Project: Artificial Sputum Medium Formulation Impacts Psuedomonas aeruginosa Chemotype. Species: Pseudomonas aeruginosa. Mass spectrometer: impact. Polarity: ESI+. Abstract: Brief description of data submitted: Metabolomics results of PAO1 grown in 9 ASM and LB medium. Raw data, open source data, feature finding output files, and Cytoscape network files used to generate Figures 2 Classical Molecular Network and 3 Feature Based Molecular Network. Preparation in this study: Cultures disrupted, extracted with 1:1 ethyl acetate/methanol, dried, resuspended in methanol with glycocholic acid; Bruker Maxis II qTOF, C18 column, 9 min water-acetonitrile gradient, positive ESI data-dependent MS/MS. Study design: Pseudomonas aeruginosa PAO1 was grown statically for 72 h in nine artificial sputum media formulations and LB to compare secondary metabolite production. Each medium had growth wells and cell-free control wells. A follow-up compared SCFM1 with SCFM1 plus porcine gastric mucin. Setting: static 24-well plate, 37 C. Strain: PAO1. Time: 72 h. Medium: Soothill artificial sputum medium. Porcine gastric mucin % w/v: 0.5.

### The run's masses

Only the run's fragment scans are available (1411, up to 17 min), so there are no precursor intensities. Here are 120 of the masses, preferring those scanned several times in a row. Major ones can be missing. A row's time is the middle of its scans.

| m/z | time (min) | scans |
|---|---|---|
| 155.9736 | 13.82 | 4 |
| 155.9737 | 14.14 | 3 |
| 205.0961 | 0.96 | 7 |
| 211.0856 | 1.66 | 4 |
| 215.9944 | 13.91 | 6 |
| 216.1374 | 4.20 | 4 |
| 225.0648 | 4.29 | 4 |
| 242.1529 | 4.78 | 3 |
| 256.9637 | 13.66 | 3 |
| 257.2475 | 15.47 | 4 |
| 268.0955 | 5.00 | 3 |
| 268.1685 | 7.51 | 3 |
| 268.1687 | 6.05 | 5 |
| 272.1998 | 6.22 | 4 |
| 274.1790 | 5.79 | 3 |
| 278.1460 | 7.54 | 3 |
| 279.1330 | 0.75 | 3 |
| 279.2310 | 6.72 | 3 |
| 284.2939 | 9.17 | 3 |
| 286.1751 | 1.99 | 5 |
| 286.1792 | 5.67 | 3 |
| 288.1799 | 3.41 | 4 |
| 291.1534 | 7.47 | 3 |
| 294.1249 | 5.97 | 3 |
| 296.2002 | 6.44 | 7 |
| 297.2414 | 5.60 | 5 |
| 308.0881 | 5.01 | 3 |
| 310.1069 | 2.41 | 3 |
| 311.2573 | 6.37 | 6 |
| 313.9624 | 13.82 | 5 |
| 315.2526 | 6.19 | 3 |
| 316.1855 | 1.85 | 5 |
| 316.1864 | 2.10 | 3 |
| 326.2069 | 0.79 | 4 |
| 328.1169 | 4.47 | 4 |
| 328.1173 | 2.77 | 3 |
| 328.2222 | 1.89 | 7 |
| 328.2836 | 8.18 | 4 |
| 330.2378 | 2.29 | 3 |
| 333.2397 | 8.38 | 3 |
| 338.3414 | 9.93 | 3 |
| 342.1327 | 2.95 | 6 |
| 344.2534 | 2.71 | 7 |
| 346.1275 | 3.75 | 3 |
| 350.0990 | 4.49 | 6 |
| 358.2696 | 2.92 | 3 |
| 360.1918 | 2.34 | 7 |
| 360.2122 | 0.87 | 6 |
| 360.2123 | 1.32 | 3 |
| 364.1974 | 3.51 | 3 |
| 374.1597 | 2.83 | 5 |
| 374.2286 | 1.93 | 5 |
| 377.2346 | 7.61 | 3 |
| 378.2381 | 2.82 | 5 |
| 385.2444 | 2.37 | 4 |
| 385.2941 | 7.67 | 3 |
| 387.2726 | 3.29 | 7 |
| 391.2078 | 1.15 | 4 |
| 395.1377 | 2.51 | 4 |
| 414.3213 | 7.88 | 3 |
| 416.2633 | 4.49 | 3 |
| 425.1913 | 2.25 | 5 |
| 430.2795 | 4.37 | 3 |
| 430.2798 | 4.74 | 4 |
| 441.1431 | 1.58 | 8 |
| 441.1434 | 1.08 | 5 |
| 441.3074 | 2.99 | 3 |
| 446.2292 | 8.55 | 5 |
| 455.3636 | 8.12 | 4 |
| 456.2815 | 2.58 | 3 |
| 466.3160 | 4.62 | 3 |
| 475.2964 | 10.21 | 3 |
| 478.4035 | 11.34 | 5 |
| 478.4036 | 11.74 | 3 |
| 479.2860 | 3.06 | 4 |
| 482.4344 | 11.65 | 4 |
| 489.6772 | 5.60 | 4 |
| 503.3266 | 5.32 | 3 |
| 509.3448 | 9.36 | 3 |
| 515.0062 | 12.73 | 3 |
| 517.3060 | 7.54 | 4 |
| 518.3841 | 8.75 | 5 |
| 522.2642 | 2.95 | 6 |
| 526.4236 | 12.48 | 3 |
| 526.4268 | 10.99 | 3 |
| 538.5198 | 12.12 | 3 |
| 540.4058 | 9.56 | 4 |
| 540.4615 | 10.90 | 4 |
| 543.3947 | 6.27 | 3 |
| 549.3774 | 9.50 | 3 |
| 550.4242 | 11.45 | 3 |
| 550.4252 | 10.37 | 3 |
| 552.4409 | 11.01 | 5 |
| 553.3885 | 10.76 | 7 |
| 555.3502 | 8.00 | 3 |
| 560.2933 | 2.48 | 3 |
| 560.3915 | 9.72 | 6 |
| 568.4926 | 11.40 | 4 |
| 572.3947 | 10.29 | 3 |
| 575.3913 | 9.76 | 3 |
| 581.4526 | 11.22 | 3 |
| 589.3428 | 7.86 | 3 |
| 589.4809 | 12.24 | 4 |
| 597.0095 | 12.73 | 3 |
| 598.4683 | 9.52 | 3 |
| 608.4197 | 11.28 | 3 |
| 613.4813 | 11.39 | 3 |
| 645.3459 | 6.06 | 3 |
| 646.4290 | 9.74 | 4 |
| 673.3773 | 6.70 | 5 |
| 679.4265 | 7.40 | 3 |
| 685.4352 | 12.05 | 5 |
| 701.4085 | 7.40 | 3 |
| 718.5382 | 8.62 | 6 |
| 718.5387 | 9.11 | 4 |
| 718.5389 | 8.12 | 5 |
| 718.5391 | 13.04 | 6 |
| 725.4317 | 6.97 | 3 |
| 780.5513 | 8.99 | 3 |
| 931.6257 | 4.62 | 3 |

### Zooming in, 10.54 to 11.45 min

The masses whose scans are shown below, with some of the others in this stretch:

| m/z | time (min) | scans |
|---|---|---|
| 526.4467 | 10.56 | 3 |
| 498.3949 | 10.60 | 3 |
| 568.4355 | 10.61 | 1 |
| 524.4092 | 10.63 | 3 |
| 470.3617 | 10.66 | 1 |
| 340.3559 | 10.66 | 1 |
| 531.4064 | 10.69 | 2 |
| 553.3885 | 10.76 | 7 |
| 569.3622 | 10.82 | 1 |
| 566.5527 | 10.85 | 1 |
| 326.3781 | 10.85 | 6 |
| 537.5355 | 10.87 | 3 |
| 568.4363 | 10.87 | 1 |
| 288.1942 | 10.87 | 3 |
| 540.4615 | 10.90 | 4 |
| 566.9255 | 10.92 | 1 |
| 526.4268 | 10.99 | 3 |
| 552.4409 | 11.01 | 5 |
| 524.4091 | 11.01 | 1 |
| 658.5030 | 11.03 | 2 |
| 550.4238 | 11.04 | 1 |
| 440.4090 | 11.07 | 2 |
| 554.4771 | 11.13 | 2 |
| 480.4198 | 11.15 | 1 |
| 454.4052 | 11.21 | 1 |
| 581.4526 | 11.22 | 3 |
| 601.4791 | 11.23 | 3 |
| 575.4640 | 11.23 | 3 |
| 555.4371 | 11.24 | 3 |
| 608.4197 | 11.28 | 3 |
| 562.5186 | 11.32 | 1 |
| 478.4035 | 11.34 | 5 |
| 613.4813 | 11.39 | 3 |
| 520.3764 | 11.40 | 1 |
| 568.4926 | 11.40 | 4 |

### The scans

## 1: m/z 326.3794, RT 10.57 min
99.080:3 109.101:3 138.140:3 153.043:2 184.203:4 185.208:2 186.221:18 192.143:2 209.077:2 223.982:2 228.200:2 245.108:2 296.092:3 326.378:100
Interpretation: Tentatively Didecyl-dimethylammonium, CCCCCCCCCC[N+](C)(C)CCCCCCCCCC or a related isomer (C22H48N, [M]+).

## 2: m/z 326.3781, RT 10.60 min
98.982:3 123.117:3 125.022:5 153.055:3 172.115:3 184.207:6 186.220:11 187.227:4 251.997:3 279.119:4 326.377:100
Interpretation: Tentatively Didecyl-dimethylammonium, CCCCCCCCCC[N+](C)(C)CCCCCCCCCC or a related isomer (C22H48N, [M]+).

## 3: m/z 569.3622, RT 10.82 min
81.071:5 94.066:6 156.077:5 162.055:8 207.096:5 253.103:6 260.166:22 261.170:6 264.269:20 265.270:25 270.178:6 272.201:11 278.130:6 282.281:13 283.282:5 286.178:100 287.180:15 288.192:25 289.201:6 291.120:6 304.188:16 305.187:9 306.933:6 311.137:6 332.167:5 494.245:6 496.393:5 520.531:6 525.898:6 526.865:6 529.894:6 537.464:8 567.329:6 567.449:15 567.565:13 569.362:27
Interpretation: Small ions: 94.066 C6H8N+, 81.071 C6H9+. No confident formula. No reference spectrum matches.

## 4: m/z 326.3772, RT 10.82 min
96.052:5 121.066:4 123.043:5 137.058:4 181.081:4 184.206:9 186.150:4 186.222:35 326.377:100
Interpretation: Tentatively Didecyl-dimethylammonium, CCCCCCCCCC[N+](C)(C)CCCCCCCCCC or a related isomer (C22H48N, [M]+). Class: Organonitrogen compounds.
Annotated peaks: m/z 326.377 precursor; m/z 186.222 C12H28N+; m/z 184.206 C12H26N+

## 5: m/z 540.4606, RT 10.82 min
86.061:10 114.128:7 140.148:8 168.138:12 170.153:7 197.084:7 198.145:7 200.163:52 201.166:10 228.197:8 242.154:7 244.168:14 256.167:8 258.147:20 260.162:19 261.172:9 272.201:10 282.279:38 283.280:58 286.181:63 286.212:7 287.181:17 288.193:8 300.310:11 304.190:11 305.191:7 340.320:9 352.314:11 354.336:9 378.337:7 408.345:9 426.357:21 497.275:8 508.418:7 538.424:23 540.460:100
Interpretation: Small ions: 114.128 C7H16N+. No confident formula. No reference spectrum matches.

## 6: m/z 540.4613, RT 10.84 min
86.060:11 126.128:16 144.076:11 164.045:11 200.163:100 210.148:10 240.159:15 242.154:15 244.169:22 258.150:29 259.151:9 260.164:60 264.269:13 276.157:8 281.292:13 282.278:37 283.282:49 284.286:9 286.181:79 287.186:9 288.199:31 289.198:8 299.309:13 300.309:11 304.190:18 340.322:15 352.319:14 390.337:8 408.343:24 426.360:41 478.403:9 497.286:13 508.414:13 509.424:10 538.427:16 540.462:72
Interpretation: Small ions: 144.076 C5H10N3O2+, 126.128 C8H16N+, 86.060 C4H8NO+. No confident formula. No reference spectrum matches.

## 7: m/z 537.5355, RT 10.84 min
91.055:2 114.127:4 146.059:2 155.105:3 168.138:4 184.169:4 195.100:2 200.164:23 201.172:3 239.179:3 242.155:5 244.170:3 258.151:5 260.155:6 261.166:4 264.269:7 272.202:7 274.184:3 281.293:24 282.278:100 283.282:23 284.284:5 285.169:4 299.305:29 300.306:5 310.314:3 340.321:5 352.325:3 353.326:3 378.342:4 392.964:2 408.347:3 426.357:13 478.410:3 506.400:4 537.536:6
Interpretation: Ion C34H69N2O2+, likely [M+H]+ of C34H68N2O2; structure open. A better scan would help confirm this.
Structure candidates for C34H68N2O2 [M+H]+, most likely first: N-[2-(hexadecanoylamino)ethyl]hexadecanamide, CCCCCCCCCCCCCCCC(=O)NCCNC(=O)CCCCCCCCCCCCCCC, p=0.41; something else, p=0.59
Annotated peaks: m/z 537.536 precursor; m/z 340.321 C21H42NO2+; m/z 299.305 C18H39N2O+; m/z 282.278 C18H36NO+; m/z 281.293 C18H37N2+; m/z 264.269 C18H34N+; m/z 200.164 C11H22NO2+; m/z 168.138 C10H18NO+

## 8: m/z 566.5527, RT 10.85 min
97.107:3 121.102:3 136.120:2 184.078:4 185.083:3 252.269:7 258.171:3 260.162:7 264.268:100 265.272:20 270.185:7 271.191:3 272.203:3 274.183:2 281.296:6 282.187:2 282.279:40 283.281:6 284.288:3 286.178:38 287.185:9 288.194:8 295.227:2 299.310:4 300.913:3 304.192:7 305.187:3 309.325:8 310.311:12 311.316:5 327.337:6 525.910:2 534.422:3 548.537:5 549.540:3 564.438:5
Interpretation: A weak lead: Cer 36:1;O2, C36H71NO3, [M+H]+.
Annotated peaks: m/z 548.537 C36H70NO2+ loss of H2O; m/z 310.311 C20H40NO+; m/z 282.279 C18H36NO+; m/z 264.268 C18H34N+; m/z 252.269 C17H34N+

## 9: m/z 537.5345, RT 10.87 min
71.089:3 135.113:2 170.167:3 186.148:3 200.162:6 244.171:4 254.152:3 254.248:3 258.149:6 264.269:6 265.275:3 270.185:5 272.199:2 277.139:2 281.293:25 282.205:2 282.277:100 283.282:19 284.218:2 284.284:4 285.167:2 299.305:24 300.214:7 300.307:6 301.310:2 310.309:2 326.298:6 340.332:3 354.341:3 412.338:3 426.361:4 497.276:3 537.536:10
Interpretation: Tentatively N-[2-(hexadecanoylamino)ethyl]hexadecanamide, CCCCCCCCCCCCCCCC(=O)NCCNC(=O)CCCCCCCCCCCCCCC or a related isomer (C34H68N2O2, [M+H]+). Class: Fatty Acyls.
Annotated peaks: m/z 537.536 precursor; m/z 299.305 C18H39N2O+; m/z 282.277 C18H36NO+; m/z 281.293 C18H37N2+; m/z 264.269 C18H34N+; m/z 200.162 C11H22NO2+

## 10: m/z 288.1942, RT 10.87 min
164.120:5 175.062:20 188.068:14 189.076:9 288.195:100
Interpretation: Ion formula probably C18H26NO2+. Class: Quinolines and derivatives.
Annotated peaks: m/z 288.195 precursor; m/z 175.062 C10H9NO2+•; m/z 164.120 C11H16O+•

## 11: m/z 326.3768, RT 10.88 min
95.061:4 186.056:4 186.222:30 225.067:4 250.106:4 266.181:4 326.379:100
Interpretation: Tentatively Didecyl-dimethylammonium, CCCCCCCCCC[N+](C)(C)CCCCCCCCCC or a related isomer (C22H48N, [M]+). Class: Organonitrogen compounds.
Annotated peaks: m/z 326.379 precursor; m/z 186.222 C12H28N+

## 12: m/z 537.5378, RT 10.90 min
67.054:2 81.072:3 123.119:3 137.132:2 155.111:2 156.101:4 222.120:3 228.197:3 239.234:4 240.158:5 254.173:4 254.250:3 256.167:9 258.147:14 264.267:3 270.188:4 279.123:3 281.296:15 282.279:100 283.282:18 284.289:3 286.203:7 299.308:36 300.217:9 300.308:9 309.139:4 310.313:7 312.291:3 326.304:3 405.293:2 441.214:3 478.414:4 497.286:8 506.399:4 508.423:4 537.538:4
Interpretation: Ion C34H69N2O2+, likely [M+H]+ of C34H68N2O2; structure open. A better scan would help confirm this.
Structure candidates for C34H68N2O2 [M+H]+, most likely first: N-[2-(hexadecanoylamino)ethyl]hexadecanamide, CCCCCCCCCCCCCCCC(=O)NCCNC(=O)CCCCCCCCCCCCCCC, p=0.41; something else, p=0.59
Annotated peaks: m/z 537.538 precursor; m/z 282.279 C18H36NO+; m/z 281.296 C18H37N2+; m/z 239.234 C16H31O+

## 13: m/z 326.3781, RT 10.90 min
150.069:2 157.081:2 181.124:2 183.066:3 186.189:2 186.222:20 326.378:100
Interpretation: Tentatively Didecyl-dimethylammonium, CCCCCCCCCC[N+](C)(C)CCCCCCCCCC or a related isomer (C22H48N, [M]+). Class: Organonitrogen compounds.
Annotated peaks: m/z 326.378 precursor; m/z 186.222 C12H28N+

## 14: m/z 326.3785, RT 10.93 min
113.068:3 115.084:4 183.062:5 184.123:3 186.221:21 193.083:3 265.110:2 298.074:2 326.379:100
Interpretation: Tentatively Didecyl-dimethylammonium, CCCCCCCCCC[N+](C)(C)CCCCCCCCCC or a related isomer (C22H48N, [M]+).

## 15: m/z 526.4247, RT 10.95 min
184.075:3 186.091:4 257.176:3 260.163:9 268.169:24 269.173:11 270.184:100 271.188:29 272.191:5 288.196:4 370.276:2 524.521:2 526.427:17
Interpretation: Ion C34H56NO3+, likely [M+H]+ of C34H55NO3; structure open.
Structure candidates for C34H55NO3 [M+H]+, most likely first: CCCCCCCCCCCCCCCC(=O)OCCCCCCCCCc1cc(=O)c2ccccc2[nH]1 (in silico), p=0.13; something else, p=0.87
Annotated peaks: m/z 526.427 precursor; m/z 270.184 C18H24NO+; m/z 268.169 C18H22NO+; m/z 260.163 C16H22NO2+; m/z 186.091 C12H12NO+

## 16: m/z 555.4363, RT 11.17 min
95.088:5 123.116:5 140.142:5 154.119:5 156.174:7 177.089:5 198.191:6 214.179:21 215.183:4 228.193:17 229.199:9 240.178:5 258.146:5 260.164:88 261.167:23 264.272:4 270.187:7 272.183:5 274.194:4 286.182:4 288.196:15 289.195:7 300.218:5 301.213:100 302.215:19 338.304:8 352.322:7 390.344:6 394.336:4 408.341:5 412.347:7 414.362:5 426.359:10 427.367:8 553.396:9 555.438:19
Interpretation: Small ions: 156.174 C10H22N+, 140.142 C9H18N+. No confident formula. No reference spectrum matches.

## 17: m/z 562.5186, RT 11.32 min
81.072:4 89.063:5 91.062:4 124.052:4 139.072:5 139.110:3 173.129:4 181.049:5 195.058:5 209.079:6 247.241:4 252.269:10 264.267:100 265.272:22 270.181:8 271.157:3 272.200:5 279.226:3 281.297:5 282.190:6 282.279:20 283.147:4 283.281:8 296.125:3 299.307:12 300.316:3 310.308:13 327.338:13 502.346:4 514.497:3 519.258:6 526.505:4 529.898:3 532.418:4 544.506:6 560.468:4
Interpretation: ceramide; Cer 18:1;O2/18:2; C36H67NO3; [M+H]+.
Annotated peaks: m/z 544.506 C36H66NO2+ loss of H2O; m/z 310.308 C20H40NO+; m/z 282.279 C18H36NO+; m/z 272.200 C18H26NO+; m/z 264.267 C18H34N+; m/z 252.269 C17H34N+

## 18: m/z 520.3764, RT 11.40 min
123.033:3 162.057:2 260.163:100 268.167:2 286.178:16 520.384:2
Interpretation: Ion formula probably C32H51NNaO3+. This ion alone may not settle the call.

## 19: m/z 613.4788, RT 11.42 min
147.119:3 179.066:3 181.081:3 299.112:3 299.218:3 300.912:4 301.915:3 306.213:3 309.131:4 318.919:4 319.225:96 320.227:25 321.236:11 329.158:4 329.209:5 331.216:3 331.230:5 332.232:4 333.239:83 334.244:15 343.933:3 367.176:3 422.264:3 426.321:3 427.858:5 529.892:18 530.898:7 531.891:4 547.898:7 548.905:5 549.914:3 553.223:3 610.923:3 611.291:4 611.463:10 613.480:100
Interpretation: Ion formula probably C39H65O5+. A better scan would help confirm this.
Annotated peaks: m/z 613.480 precursor; m/z 333.239 C21H33O3+; m/z 329.209 C21H29O3+; m/z 319.225 C20H31O3+

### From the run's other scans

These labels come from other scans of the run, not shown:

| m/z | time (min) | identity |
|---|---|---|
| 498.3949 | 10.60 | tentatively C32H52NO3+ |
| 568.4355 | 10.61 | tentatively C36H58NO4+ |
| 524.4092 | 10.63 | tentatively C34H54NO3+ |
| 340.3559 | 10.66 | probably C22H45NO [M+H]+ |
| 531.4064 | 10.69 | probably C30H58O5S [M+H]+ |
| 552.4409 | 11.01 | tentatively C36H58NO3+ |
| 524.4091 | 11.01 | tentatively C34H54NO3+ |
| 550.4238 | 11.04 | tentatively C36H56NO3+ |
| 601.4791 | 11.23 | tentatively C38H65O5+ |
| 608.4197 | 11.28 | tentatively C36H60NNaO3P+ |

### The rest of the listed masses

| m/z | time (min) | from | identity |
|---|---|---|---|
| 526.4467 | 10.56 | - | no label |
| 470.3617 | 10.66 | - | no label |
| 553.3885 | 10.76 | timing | probably [M+Na]+ of the molecule that gives 531.4064 (C30H58O5S) |
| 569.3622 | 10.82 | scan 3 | no label |
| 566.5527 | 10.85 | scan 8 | tentatively Cer 36:1;O2, C36H71NO3 [M+H]+ |
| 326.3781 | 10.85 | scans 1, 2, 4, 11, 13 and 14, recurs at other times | tentatively Didecyl-dimethylammonium or an isomer, C22H48N [M]+, usually a lab contaminant (perhaps background, or a peak's tail) |
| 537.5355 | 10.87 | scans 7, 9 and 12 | tentatively N-[2-(hexadecanoylamino)ethyl]hexadecanamide or an isomer, C34H68N2O2 [M+H]+, usually a lab contaminant |
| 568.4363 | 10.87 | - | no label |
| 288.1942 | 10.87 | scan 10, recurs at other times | tentatively C18H26NO2+ (perhaps background, or a peak's tail) |
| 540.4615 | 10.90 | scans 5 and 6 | no label |
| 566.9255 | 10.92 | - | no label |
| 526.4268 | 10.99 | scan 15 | probably C34H55NO3 [M+H]+ |
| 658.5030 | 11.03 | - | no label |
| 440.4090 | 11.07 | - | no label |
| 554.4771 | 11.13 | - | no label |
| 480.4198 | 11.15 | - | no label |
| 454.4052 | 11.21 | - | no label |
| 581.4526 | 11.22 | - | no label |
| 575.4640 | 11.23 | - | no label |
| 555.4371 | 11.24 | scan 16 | no label |
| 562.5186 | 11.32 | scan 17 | Cer 18:1;O2/18:2, C36H67NO3 [M+H]+ |
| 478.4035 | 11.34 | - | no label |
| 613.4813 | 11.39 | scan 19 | tentatively C39H65O5+ |
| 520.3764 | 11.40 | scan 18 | tentatively C32H51NNaO3+ |
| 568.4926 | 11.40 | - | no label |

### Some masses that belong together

- At 10.69 min, 2 masses probably come from one molecule, C30H58O5S: 531.4064 [M+H]+ and 553.3885 [M+Na]+.